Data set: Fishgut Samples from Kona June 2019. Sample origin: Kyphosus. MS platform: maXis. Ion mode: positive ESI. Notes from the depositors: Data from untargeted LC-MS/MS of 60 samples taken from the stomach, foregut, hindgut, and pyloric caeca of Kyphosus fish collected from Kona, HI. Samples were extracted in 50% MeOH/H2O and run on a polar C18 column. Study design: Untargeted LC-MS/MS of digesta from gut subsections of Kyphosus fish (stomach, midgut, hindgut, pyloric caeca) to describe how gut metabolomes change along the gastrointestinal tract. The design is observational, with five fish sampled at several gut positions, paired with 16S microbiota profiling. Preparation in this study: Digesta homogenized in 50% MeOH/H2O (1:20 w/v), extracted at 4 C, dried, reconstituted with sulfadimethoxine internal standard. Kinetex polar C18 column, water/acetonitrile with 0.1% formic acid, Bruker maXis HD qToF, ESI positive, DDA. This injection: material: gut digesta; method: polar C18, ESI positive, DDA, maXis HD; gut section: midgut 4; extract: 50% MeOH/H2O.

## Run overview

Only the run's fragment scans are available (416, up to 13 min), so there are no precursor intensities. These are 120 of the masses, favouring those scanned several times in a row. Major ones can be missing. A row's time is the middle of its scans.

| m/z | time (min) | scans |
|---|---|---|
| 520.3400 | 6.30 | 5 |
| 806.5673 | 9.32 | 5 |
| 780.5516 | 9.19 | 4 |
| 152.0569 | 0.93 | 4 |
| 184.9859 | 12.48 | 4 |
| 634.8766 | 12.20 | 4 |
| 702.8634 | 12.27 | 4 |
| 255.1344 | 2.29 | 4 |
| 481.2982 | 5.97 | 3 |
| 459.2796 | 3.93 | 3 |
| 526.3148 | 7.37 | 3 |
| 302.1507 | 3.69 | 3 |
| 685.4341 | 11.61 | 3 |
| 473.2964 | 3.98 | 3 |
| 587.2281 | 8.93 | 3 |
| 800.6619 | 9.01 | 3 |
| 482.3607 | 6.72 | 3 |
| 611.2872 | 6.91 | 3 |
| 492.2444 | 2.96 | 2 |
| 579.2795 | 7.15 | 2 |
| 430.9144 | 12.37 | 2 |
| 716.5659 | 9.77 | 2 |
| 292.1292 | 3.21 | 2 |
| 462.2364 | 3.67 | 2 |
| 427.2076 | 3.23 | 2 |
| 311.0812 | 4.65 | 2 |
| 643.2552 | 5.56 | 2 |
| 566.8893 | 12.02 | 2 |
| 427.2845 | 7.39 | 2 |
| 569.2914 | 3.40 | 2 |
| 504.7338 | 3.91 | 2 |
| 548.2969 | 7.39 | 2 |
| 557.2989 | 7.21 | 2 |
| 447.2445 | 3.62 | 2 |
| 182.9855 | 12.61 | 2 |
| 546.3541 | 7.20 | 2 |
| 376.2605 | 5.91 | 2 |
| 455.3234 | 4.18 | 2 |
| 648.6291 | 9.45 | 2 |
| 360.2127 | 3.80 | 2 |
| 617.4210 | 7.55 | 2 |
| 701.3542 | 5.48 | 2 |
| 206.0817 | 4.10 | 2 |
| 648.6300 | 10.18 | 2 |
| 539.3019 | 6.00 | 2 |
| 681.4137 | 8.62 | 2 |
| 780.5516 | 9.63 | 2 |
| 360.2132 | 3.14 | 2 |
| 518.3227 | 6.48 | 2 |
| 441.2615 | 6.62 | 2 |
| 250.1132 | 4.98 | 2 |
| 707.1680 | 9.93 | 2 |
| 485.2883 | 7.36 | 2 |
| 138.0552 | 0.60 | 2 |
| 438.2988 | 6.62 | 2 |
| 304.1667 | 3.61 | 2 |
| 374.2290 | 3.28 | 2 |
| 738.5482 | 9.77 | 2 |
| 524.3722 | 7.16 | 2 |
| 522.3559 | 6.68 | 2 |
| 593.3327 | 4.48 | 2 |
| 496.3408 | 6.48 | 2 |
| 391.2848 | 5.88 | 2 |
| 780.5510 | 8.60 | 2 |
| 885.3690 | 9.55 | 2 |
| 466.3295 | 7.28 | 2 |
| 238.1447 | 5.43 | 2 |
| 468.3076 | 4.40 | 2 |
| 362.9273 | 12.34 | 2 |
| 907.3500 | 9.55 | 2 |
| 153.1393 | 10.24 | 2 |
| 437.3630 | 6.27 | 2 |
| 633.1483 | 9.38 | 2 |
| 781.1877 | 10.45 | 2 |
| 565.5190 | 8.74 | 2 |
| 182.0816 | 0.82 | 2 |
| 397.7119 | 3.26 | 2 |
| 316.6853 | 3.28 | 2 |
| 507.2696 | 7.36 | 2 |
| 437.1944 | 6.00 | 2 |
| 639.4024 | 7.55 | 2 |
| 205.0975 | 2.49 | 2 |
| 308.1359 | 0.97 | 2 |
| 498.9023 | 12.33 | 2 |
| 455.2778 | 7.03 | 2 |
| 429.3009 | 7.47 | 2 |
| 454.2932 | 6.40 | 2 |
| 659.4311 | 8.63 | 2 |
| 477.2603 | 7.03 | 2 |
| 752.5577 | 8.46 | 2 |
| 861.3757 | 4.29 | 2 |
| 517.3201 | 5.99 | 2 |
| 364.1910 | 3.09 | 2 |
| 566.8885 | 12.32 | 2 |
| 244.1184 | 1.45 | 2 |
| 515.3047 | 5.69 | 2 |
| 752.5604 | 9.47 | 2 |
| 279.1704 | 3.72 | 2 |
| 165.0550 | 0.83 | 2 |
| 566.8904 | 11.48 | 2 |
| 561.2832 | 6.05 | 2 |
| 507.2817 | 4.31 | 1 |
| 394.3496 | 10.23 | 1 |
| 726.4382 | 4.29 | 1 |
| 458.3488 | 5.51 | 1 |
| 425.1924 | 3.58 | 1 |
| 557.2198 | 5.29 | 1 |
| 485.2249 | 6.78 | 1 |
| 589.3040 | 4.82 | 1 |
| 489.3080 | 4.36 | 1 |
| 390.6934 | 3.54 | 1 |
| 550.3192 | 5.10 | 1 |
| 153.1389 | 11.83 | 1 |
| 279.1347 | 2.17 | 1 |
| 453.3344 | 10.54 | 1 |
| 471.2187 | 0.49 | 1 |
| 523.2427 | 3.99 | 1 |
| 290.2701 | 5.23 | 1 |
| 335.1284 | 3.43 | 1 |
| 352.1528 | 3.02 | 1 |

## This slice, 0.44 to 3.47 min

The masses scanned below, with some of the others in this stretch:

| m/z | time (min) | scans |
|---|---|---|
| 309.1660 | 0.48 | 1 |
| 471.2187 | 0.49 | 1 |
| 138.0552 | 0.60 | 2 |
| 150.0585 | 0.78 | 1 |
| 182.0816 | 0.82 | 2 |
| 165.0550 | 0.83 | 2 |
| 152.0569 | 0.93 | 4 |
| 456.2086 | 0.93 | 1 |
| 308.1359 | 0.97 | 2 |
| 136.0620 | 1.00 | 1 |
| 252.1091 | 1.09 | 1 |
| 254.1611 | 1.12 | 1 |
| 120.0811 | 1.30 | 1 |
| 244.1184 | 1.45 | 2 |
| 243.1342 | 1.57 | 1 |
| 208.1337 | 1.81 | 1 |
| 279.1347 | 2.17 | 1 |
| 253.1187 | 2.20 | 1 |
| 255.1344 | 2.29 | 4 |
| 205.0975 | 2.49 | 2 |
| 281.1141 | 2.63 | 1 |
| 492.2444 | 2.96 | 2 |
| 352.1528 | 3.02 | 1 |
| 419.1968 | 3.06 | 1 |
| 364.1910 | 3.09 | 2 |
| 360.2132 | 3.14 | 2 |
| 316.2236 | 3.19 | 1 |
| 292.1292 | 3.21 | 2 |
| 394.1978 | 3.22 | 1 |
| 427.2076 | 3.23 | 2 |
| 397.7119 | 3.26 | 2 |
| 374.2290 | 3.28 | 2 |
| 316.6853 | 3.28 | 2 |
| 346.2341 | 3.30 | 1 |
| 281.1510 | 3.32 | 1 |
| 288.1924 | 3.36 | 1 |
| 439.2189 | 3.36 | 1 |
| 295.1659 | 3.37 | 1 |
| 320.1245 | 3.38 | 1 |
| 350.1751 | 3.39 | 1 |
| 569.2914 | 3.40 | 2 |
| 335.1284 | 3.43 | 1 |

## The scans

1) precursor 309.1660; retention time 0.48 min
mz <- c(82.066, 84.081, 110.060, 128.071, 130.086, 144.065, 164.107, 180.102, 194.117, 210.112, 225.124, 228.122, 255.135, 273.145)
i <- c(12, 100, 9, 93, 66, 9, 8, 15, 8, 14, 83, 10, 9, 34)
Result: Tentative: fructosyl-lysine (C12H24N2O7, [M+H]+), OCC(O)C(O)C(O)C(=O)CNCCCCC(N)C(=O)O, or a close isomer. Class: Carboxylic acids and derivatives.
Fragment ions: 82.066 = C5H8N+; 84.081 = C5H10N+; 110.060 = C6H8NO+; 128.071 = C6H10NO2+ loss of C6H15NO5; 130.086 = C6H12NO2+ loss of C6H13NO5; 144.065 = C6H10NO3+ loss of C6H15NO4; 164.107 = C10H14NO+; 180.102 = C10H14NO2+; 194.117 = C11H16NO2+; 225.124 = C11H17N2O3+; 255.135 = C12H19N2O4+ loss of 3 H2O; 273.145 = C12H21N2O5+ loss of 2 H2O

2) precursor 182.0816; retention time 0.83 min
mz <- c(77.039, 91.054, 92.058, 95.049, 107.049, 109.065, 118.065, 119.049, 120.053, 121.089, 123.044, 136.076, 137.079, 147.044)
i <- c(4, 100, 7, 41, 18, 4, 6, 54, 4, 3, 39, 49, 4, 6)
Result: [M+H]+ of Tyrosine (C9H11NO3); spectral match. c1cc(O)ccc1CC(N)C(=O)O. Class: Organic acids and derivatives > Carboxylic acids and derivatives.
Fragment ions: 77.039 = C6H5+ phenyl; 91.054 = C7H7+ benzyl/tropylium; 95.049 = C6H7O+ from *c1ccc(O)cc1; 107.049 = C7H7O+ hydroxybenzyl; 109.065 = C7H9O+ from *Cc1ccc(O)cc1; 118.065 = C8H8N+ loss of CH2O2 + H2O; 119.049 = C8H7O+ loss of CH5NO2; 123.044 = C7H7O2+ loss of C2H5NO; 136.076 = C8H10NO+ tyrosine immonium; 147.044 = C9H7O2+ loss of H2O + NH3

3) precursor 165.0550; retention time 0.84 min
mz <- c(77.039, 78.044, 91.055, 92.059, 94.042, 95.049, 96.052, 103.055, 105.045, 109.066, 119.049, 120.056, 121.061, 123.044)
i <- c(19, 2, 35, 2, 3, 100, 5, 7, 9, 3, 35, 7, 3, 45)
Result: Appears at about the same time as scan 2, and together they fit one molecule, C9H11NO3, as [M+H]+ there and [M+H-NH3]+ here. That would make the ion C9H9O3+.
Fragment ions: 77.039 = C6H5+ loss of C3H4O3; 91.055 = C7H7+ loss of C2H2O3; 95.049 = C6H7O+ loss of C3H2O2; 103.055 = C8H7+ loss of CH2O3; 109.066 = C7H9O+ loss of C2O2; 119.049 = C8H7O+ loss of CH2O2; 123.044 = C7H7O2+ loss of C2H2O

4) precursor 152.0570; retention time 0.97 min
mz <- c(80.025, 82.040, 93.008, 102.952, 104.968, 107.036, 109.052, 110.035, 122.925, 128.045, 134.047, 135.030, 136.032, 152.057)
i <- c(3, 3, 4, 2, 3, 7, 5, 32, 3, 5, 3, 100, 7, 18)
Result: Neutral formula C5H5N5O ([M+H]+); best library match guanine, SMILES Nc1nc(=O)c2[nH]cnc2[nH]1. Alternative with the same formula: Isoguanine (Nc1nc(=O)[nH]c2nc[nH]c12). (Organoheterocyclic compounds > Imidazopyrimidines).
Fragment ions: 109.052 = C4H5N4+ loss of HNCO; 110.035 = C4H4N3O+ loss of CH2N2; 134.047 = C5H4N5+ loss of H2O; 135.030 = C5H3N4O+ loss of NH3; 152.057 = C5H6N5O+ precursor

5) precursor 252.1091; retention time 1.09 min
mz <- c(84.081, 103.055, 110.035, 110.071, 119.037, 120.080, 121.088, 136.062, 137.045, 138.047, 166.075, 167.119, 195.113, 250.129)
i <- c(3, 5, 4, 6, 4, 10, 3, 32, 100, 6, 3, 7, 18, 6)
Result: Likely formula C10H13N5O3 ([M+H]+, ion C10H14N5O3+). Confidence 0.96.
Fragment ions: 110.035 = C4H4N3O+ loss of C6H10N2O2; 110.071 = C5H8N3+ loss of C5H6N2O3; 120.080 = C8H10N+ loss of C2H4N4O3; 136.062 = C5H6N5+ loss of C5H8O3; 137.045 = C5H5N4O+ loss of C5H9NO2

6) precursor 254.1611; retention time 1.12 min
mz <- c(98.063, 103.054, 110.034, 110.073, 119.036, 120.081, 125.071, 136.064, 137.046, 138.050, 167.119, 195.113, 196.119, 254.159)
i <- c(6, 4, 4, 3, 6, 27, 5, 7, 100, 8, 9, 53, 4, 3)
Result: Likely formula C11H19N5O2 ([M+H]+, ion C11H20N5O2+). Confidence 0.90.
Chance of each structure for C11H19N5O2 [M+H]+: Verpacamide A, NC(N)=NCCCC1NC(=O)C2CCCN2C1=O: 51%; something else: 49%
Fragment ions: 110.034 = C4H4N3O+ loss of C7H16N2O; 119.036 = C5H3N4+; 120.081 = C8H10N+ loss of C3H10N4O2; 125.071 = C6H9N2O+ loss of C5H11N3O; 137.046 = C5H5N4O+ loss of C6H15NO; 167.119 = C9H15N2O+ loss of C2H5N3O; 195.113 = C10H15N2O2+ loss of CH5N3; 254.159 = C11H20N5O2+ precursor

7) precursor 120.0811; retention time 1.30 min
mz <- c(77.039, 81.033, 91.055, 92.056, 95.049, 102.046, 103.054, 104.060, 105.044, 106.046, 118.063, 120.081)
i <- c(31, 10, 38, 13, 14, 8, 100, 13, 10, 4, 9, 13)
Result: Composition C8H10N+; not identified further. Confidence 1.00.
Fragment ions: 77.039 = C6H5+ loss of C2H5N; 91.055 = C7H7+ loss of CH3N; 103.054 = C8H7+ loss of NH3; 120.081 = C8H10N+ precursor

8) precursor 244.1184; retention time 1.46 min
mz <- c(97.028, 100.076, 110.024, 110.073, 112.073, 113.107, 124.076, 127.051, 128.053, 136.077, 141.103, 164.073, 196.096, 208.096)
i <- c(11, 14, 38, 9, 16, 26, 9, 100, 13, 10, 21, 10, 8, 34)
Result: Tentative composition C11H18NO5+. This ion alone may not settle the call. Much of the strong signal is not assigned to this ion.

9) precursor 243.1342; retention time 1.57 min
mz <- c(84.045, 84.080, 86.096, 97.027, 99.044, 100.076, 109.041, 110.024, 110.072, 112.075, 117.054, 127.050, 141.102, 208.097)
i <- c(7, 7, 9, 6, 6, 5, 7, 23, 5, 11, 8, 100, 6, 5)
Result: Likely formula C11H18N2O4 ([M+H]+, ion C11H19N2O4+). Confidence 0.93.
Fragment ions: 84.045 = C4H6NO+ loss of C7H13NO3; 84.080 = C5H10N+ loss of C6H9NO4; 86.096 = C5H12N+ loss of C6H7NO4; 99.044 = C5H7O2+ loss of C6H12N2O2; 100.076 = C5H10NO+ loss of C6H9NO3; 110.024 = C5H4NO2+ loss of C6H15NO2; 112.075 = C6H10NO+ loss of C5H9NO3; 127.050 = C5H7N2O2+ loss of C6H12O2; 141.102 = C7H13N2O+ loss of C4H6O3; 208.097 = C11H14NO3+ loss of H2O + NH3

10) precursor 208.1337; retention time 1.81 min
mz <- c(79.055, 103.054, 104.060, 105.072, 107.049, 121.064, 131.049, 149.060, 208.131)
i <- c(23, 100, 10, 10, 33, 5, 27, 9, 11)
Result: Composition C12H18NO2+; not identified further. Confidence 1.00.
Fragment ions: 79.055 = C6H7+ loss of C6H11NO2; 103.054 = C8H7+ loss of C4H11NO2; 107.049 = C7H7O+ loss of C5H11NO; 121.064 = C8H9O+ loss of C4H9NO; 131.049 = C9H7O+; 149.060 = C9H9O2+ loss of C3H9N; 208.131 = C12H18NO2+ precursor

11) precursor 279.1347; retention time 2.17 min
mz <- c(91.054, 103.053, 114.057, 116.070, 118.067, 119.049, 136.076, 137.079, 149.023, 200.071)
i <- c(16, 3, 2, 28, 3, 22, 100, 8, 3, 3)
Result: Formula C14H18N2O4, ion [M+H]+. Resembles tyrosyl-proline (NC(Cc1ccc(O)cc1)C(=O)N1CCCC1C(=O)O) but not peak for peak; possibly an isomer.
Fragment ions: 91.054 = C7H7+ loss of C7H12N2O4; 116.070 = C5H10NO2+ loss of C9H9NO2; 119.049 = C8H7O+ loss of C6H12N2O3; 136.076 = C8H10NO+ loss of C6H9NO3

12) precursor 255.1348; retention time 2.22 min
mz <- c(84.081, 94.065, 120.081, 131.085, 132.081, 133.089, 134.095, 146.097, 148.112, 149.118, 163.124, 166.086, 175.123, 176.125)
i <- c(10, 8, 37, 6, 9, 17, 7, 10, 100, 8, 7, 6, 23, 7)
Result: Likely formula C12H18N2O4 ([M+H]+, ion C12H19N2O4+). Confidence 0.89.
Fragment ions: 84.081 = C5H10N+ loss of C7H9NO4; 94.065 = C6H8N+ loss of C6H11NO4; 120.081 = C8H10N+ loss of C4H9NO4; 131.085 = C10H11+ loss of C2H8N2O4; 132.081 = C9H10N+ loss of C3H9NO4; 133.089 = C9H11N+•; 146.097 = C10H12N+ loss of C2H7NO4; 148.112 = C10H14N+ loss of C2H5NO4; 163.124 = C10H15N2+ loss of C2H4O4; 166.086 = C9H12NO2+ loss of C3H7NO2; 175.123 = C11H15N2+ loss of CH4O4

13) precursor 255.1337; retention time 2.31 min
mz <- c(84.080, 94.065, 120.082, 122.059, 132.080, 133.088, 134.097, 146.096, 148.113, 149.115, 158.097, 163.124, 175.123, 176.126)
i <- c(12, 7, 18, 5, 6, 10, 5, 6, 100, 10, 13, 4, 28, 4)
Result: Likely formula C12H18N2O4 ([M+H]+, ion C12H19N2O4+). Confidence 0.90.
Fragment ions: 84.080 = C5H10N+ loss of C7H9NO4; 94.065 = C6H8N+ loss of C6H11NO4; 132.080 = C9H10N+ loss of C3H9NO4; 134.097 = C9H12N+ loss of C3H7NO4; 146.096 = C10H12N+ loss of C2H7NO4; 148.113 = C10H14N+ loss of C2H5NO4; 158.097 = C11H12N+; 175.123 = C11H15N2+ loss of CH4O4

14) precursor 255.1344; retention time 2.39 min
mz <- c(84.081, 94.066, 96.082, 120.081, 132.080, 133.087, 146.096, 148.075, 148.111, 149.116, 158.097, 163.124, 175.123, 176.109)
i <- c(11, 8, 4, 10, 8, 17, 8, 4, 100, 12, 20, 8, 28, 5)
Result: Likely formula C12H18N2O4 ([M+H]+, ion C12H19N2O4+). Confidence 0.90.
Fragment ions: 84.081 = C5H10N+ loss of C7H9NO4; 94.066 = C6H8N+ loss of C6H11NO4; 120.081 = C8H10N+ loss of C4H9NO4; 132.080 = C9H10N+ loss of C3H9NO4; 146.096 = C10H12N+ loss of C2H7NO4; 148.111 = C10H14N+ loss of C2H5NO4; 158.097 = C11H12N+; 175.123 = C11H15N2+ loss of CH4O4

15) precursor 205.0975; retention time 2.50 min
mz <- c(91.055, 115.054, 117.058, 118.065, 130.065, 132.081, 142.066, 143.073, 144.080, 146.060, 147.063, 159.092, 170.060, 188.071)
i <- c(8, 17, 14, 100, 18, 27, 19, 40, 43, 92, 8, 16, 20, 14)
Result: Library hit: Tryptophan; C11H12N2O2; [M+H]+; NC(Cc1c[nH]c2ccccc12)C(=O)O.
Fragment ions: 91.055 = C7H7+ loss of C4H6N2O2; 115.054 = C9H7+ loss of C2H6N2O2; 117.058 = C8H7N+•; 118.065 = C8H8N+ from *c1c[nH]c2ccccc12; 130.065 = C9H8N+ indolylmethyl (quinolinium); 132.081 = C9H10N+ from *Cc1c[nH]c2ccccc12; 142.066 = C10H8N+ loss of CH5NO2; 143.073 = C10H9N+•; 146.060 = C9H8NO+ loss of C2H5NO; 159.092 = C10H11N2+ tryptophan immonium; 170.060 = C11H8NO+ loss of H2O + NH3; 188.071 = C11H10NO2+ loss of NH3

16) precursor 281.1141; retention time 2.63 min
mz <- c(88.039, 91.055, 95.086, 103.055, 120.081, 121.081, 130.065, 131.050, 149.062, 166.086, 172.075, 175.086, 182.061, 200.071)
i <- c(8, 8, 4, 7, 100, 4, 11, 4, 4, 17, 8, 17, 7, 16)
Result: Level 2: Asp-Phe | C13H16N2O5 | [M+H]+ | NC(CC(=O)O)C(=O)NC(Cc1ccccc1)C(=O)O. Class: Organic acids and derivatives / Carboxylic acids and derivatives.
Fragment ions: 88.039 = C3H6NO2+ loss of C10H11NO3; 91.055 = C7H7+ benzyl/tropylium; 103.055 = C8H7+ loss of C5H10N2O5; 120.081 = C8H10N+ phenylalanine immonium; 130.065 = C9H8N+ loss of C4H9NO5; 166.086 = C9H12NO2+ from *NC(Cc1ccccc1)C(=O)O; 172.075 = C11H10NO+ loss of C2H7NO4; 175.086 = C10H11N2O+ loss of C3H6O4; 182.061 = C12H8NO+; 200.071 = C12H10NO2+

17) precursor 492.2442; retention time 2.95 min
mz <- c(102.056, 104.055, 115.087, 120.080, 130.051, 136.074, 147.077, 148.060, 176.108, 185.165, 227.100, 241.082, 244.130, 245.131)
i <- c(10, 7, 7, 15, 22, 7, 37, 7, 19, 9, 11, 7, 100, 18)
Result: Likely formula C23H33N5O7 ([M+H]+, ion C23H34N5O7+). Confidence 0.86.
Chance of each structure for C23H33N5O7 [M+H]+: CC(O)C(N)C(=O)NC(Cc1ccccc1)C(=O)N1CCCC1C(=O)NC(CCC(N)=O)C(=O)O (in silico): 15%; something else: 85%
Fragment ions: 115.087 = C5H11N2O+; 147.077 = C5H11N2O3+; 185.165 = C10H21N2O+; 241.082 = C10H13N2O5+; 244.130 = C10H18N3O4+

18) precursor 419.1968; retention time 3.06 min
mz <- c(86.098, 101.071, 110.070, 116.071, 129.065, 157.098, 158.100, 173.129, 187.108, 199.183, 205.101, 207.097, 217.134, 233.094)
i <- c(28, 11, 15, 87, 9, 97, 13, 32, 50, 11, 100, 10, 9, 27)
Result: Tentative composition C17H31N4O6S+. Confidence 0.59.
Chance of each structure for C17H30N4O6S [M+H]+: CSCCC(NC(=O)C(N)C(C)O)C(=O)NC(C)C(=O)N1CCCC1C(=O)O (in silico): 11%; something else: 89%
Fragment ions: 86.098 = C5H12N+; 101.071 = C4H9N2O+; 116.071 = C5H10NO2+; 157.098 = C7H13N2O2+; 173.129 = C8H17N2O2+; 187.108 = C8H15N2O3+; 207.097 = C7H15N2O5+; 217.134 = C13H17N2O+

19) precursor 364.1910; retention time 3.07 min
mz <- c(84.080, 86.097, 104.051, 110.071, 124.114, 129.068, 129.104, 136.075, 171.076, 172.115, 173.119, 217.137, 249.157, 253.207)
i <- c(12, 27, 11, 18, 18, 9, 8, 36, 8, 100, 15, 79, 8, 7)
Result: By mass alone: 171.076 C7H11N2O3+, 110.071 C5H8N3+, 86.097 C5H12N+, 84.080 C5H10N+. Formula candidates: C15H30N3O5S+, score 0.09.

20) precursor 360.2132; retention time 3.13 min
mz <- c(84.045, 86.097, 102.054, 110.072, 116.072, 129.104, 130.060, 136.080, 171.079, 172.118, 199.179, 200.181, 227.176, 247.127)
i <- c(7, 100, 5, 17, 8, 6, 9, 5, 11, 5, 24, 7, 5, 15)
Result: [M+H]+ of C16H29N3O6; a weak lead is Glu-Val-Leu, CC(C)CC(NC(=O)C(NC(=O)C(N)CCC(=O)O)C(C)C)C(=O)O or something close to it. This scan alone may not settle the call. Confidence 0.50.
Chance of each structure for C16H29N3O6 [M+H]+: Glu-Val-Leu, CC(C)CC(NC(=O)C(NC(=O)C(N)CCC(=O)O)C(C)C)C(=O)O: 10%; Glu-Leu-Val, CC(C)CC(NC(=O)C(N)CCC(=O)O)C(=O)NC(C(=O)O)C(C)C: 8%; Glu-Val-Ile, CCC(C)C(NC(=O)C(NC(=O)C(N)CCC(=O)O)C(C)C)C(=O)O: 4%; Glu-Ile-Val, CCC(C)C(NC(=O)C(N)CCC(=O)O)C(=O)NC(C(=O)O)C(C)C: 3%; something else: 75%
Fragment ions: 84.045 = C4H6NO+; 86.097 = C5H12N+; 102.054 = C4H8NO2+; 110.072 = C5H8N3+; 130.060 = C4H8N3O2+; 171.079 = C10H9N3+•; 227.176 = C12H23N2O2+ loss of C4H7NO4

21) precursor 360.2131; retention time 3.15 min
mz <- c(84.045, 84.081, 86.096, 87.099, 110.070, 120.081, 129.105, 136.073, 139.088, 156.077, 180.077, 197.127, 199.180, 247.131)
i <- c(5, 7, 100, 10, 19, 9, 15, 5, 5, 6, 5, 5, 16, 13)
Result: Likely formula C16H29N3O6 ([M+H]+, ion C16H30N3O6+). Confidence 0.97.
Fragment ions: 84.045 = C4H6NO+; 84.081 = C5H10N+; 86.096 = C5H12N+; 120.081 = C8H10N+; 139.088 = C7H11N2O+; 156.077 = C6H10N3O2+; 180.077 = C8H10N3O2+; 199.180 = C11H23N2O+ loss of C5H7NO5; 247.131 = C13H17N3O2+•

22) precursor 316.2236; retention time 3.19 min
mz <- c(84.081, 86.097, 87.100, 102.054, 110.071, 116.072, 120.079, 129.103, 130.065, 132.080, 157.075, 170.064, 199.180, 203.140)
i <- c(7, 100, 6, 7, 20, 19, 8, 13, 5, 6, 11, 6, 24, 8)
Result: Likely formula C15H29N3O4 ([M+H]+, ion C15H30N3O4+). Confidence 0.98.
Chance of each structure for C15H29N3O4 [M+H]+: Leu-Leu-Ala, CC(C)CC(N)C(=O)NC(CC(C)C)C(=O)NC(C)C(=O)O: 6%; Leu-Ala-Leu, CC(C)CC(N)C(=O)NC(C)C(=O)NC(CC(C)C)C(=O)O: 5%; Leu-Ile-Ala, CCC(C)C(NC(=O)C(N)CC(C)C)C(=O)NC(C)C(=O)O: 4%; something else: 85%
Fragment ions: 84.081 = C5H10N+; 86.097 = C5H12N+; 102.054 = C4H8NO2+; 110.071 = C5H8N3+; 116.072 = C5H10NO2+; 129.103 = C6H13N2O+ loss of C9H17NO3; 130.065 = C9H8N+; 132.080 = C9H10N+; 199.180 = C11H23N2O+ loss of C4H7NO3; 203.140 = C9H19N2O3+ loss of C6H11NO

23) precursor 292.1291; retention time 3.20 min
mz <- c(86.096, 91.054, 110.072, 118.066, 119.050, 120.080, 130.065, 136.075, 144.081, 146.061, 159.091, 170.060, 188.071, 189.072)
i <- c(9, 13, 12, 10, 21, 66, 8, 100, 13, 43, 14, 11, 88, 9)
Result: Composition C14H18N3O4+; not identified further. Confidence 0.99. Likely class: Carboxylic acids and derivatives.
Fragment ions: 86.096 = C5H12N+; 91.054 = C7H7+; 110.072 = C5H8N3+ loss of C9H10O4; 119.050 = C8H7O+ loss of C6H11N3O3; 120.080 = C8H10N+ loss of C6H8N2O4; 130.065 = C9H8N+ loss of C5H10N2O4; 136.075 = C8H10NO+ loss of C6H8N2O3; 144.081 = C10H10N+ loss of C4H8N2O4; 146.061 = C9H8NO+ loss of C5H10N2O3; 159.091 = C10H11N2+ loss of C4H7NO4; 170.060 = C11H8NO+ loss of C3H10N2O3; 188.071 = C11H10NO2+ loss of C3H8N2O2

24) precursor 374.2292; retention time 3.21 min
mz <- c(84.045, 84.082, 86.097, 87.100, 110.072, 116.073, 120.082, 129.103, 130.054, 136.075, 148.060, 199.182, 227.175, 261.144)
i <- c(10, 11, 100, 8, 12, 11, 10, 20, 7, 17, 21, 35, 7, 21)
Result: [M+H]+ of C17H31N3O6; a weak lead is Ile-Ile-Glu, CCC(C)C(N)C(=O)NC(C(=O)NC(CCC(=O)O)C(=O)O)C(C)CC or something close to it. Confidence 0.51.
Chance of each structure for C17H31N3O6 [M+H]+: Ile-Ile-Glu, CCC(C)C(N)C(=O)NC(C(=O)NC(CCC(=O)O)C(=O)O)C(C)CC: 16%; Leu-Leu-Glu, CC(C)CC(N)C(=O)NC(CC(C)C)C(=O)NC(CCC(=O)O)C(=O)O: 10%; Ile-Leu-Glu, CCC(C)C(N)C(=O)NC(CC(C)C)C(=O)NC(CCC(=O)O)C(=O)O: 7%; Leu-Ile-Glu, CCC(C)C(NC(=O)C(N)CC(C)C)C(=O)NC(CCC(=O)O)C(=O)O: 5%; something else: 62%
Fragment ions: 84.045 = C4H6NO+; 84.082 = C5H10N+; 86.097 = C5H12N+; 110.072 = C5H8N3+; 120.082 = C8H10N+; 129.103 = C6H13N2O+; 136.075 = C8H10NO+; 148.060 = C5H10NO4+; 199.182 = C11H23N2O+ loss of C6H9NO5; 261.144 = C11H21N2O5+ loss of C6H11NO

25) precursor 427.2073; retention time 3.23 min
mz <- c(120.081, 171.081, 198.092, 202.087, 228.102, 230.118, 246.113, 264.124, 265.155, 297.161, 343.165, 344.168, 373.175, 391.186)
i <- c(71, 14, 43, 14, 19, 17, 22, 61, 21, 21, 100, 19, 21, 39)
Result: Likely formula C20H30N2O8 ([M+H]+, ion C20H31N2O8+). Confidence 0.96.
Chance of each structure for C20H30N2O8 [M+H]+: CC(C)C(NC(=O)C(Cc1ccccc1)NCC(=O)C(O)C(O)C(O)CO)C(=O)O (in silico): 13%; something else: 87%
Fragment ions: 120.081 = C8H10N+; 171.081 = C12H11O+; 198.092 = C13H12NO+; 202.087 = C12H12NO2+; 228.102 = C14H14NO2+; 230.118 = C14H16NO2+ loss of C6H15NO6; 246.113 = C14H16NO3+ loss of C6H15NO5; 264.124 = C14H18NO4+ loss of C6H13NO4; 265.155 = C14H21N2O3+ loss of C6H10O5; 297.161 = C18H21N2O2+; 343.165 = C19H23N2O4+; 373.175 = C20H25N2O5+ loss of 3 H2O; 391.186 = C20H27N2O6+ loss of 2 H2O

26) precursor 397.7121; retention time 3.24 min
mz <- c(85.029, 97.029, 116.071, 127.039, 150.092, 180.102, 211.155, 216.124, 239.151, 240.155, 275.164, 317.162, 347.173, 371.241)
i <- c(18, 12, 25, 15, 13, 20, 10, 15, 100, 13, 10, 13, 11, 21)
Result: By mass alone: 150.092 C9H12NO+, 116.071 C5H10NO2+, 97.029 C5H5O2+, 85.029 C4H5O2+.

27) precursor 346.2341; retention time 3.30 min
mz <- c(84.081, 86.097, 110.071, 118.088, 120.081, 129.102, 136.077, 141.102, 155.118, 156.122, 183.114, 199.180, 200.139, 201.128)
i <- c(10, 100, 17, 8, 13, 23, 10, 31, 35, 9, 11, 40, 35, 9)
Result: Likely formula C16H31N3O5 ([M+H]+, ion C16H32N3O5+). Confidence 0.92.
Fragment ions: 84.081 = C5H10N+; 86.097 = C5H12N+; 110.071 = C5H8N3+; 120.081 = C8H10N+; 129.102 = C6H13N2O+; 141.102 = C7H13N2O+; 155.118 = C8H15N2O+ loss of C8H17NO4; 183.114 = C9H15N2O2+ loss of C7H17NO3; 199.180 = C11H23N2O+ loss of C5H9NO4; 200.139 = C9H18N3O2+ loss of C7H14O3; 201.128 = C14H17O+

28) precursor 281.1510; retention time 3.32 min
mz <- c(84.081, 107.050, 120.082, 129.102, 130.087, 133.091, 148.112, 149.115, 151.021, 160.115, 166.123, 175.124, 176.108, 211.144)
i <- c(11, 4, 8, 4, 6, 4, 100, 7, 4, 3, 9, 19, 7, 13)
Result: By mass alone: 166.123 C10H16NO+, 148.112 C10H14N+, 130.087 C6H12NO2+, 84.081 C5H10N+. Formula candidates: C14H21N2O4+, score 0.15.

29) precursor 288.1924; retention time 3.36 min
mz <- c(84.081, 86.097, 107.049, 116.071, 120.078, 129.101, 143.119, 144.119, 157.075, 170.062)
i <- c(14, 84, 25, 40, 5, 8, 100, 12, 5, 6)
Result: Likely formula C13H25N3O4 ([M+H]+, ion C13H26N3O4+). Confidence 0.96.
Chance of each structure for C13H25N3O4 [M+H]+: Gly-Ile-Val, CCC(C)C(NC(=O)CN)C(=O)NC(C(=O)O)C(C)C: 8%; Gly-Leu-Val, CC(C)CC(NC(=O)CN)C(=O)NC(C(=O)O)C(C)C: 5%; Leu-Gly-Val, CC(C)CC(N)C(=O)NCC(=O)NC(C(=O)O)C(C)C: 4%; something else: 83%
Fragment ions: 84.081 = C5H10N+; 86.097 = C5H12N+; 107.049 = C7H7O+; 116.071 = C5H10NO2+ loss of C8H16N2O2; 143.119 = C7H15N2O+ loss of C6H11NO3

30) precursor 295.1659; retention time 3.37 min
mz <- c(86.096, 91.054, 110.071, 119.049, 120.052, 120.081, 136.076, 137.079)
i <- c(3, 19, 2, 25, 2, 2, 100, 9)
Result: H-Tyr-Leu-OH, CC(C)CC(NC(=O)C(N)Cc1ccc(O)cc1)C(=O)O or a close isomer (C15H22N2O4, [M+H]+). Confidence 0.95. Likely class: Carboxylic acids and derivatives.
Chance of each structure for C15H22N2O4 [M+H]+: H-Tyr-Leu-OH, CC(C)CC(NC(=O)C(N)Cc1ccc(O)cc1)C(=O)O: 41%; H-Tyr-Ile-OH, CCC(C)C(NC(=O)C(N)Cc1ccc(O)cc1)C(=O)O: 9%; something else: 50%
Fragment ions: 91.054 = C7H7+; 119.049 = C8H7O+ loss of C7H16N2O3; 136.076 = C8H10NO+ loss of C7H13NO3

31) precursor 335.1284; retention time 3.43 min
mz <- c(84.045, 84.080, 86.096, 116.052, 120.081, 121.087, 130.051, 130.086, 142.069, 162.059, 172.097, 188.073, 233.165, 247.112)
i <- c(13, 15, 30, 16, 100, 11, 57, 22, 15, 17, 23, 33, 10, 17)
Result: By mass alone: 130.051 C5H8NO3+, 120.081 C8H10N+, 86.096 C5H12N+, 84.080 C5H10N+, 84.045 C4H6NO+. Formula candidates: C13H23N2O6S+, score 0.14.

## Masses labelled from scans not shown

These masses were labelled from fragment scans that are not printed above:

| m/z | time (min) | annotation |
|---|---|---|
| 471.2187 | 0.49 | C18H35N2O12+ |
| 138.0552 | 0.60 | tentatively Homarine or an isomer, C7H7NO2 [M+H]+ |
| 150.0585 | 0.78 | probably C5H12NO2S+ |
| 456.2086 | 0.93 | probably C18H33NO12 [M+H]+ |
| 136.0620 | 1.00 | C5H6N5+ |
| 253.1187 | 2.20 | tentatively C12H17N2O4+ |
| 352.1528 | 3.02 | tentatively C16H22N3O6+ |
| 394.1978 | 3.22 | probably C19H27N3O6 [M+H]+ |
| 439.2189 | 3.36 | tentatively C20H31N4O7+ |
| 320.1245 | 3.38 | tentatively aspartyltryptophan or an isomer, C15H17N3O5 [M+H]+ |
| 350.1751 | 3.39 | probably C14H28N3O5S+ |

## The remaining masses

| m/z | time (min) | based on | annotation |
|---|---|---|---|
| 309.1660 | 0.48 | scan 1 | tentatively fructosyl-lysine or an isomer, C12H24N2O7 [M+H]+ |
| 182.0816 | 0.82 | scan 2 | putatively Tyrosine, C9H11NO3 [M+H]+ |
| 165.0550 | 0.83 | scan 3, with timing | probably [M+H-NH3]+ of the molecule that gives 182.0816 (putatively Tyrosine) |
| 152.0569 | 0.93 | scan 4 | putatively guanine or an isomer, C5H5N5O [M+H]+ |
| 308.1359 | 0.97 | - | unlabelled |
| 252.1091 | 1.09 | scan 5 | probably C10H13N5O3 [M+H]+ |
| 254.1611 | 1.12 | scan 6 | probably C11H19N5O2 [M+H]+ |
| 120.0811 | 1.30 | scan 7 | C8H10N+ |
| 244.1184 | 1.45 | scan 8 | tentatively C11H18NO5+ (the spectrum may be mixed) |
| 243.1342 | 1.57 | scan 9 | probably C11H18N2O4 [M+H]+ |
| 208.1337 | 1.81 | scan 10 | C12H18NO2+ |
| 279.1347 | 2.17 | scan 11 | tentatively tyrosyl-proline or an isomer, C14H18N2O4 [M+H]+ |
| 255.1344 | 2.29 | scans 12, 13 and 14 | probably C12H18N2O4 [M+H]+ |
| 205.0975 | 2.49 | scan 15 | putatively Tryptophan, C11H12N2O2 [M+H]+ |
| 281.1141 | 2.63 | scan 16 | putatively Asp-Phe, C13H16N2O5 [M+H]+ |
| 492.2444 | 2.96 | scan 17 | probably C23H33N5O7 [M+H]+ |
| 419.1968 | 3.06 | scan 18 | tentatively C17H31N4O6S+ |
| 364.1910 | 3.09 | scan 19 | unlabelled |
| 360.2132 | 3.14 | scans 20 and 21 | tentatively Glu-Val-Leu or an isomer, C16H29N3O6 [M+H]+ |
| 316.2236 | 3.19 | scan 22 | probably C15H29N3O4 [M+H]+ |
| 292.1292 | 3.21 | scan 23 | C14H18N3O4+ |
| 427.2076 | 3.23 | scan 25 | probably C20H30N2O8 [M+H]+ |
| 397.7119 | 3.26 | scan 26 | unlabelled |
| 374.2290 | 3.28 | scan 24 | tentatively Ile-Ile-Glu or an isomer, C17H31N3O6 [M+H]+ |
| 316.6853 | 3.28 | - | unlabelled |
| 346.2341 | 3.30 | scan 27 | probably C16H31N3O5 [M+H]+ |
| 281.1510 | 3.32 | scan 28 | unlabelled |
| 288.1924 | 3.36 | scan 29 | probably C13H25N3O4 [M+H]+ |
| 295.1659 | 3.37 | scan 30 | H-Tyr-Leu-OH or an isomer, C15H22N2O4 [M+H]+ |
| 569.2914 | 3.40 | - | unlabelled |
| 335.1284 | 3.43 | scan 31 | unlabelled |

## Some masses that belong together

- At 0.82 min, 2 masses probably come from one molecule, putatively Tyrosine (C9H11NO3): 182.0816 [M+H]+ and 165.0550 [M+H-NH3]+.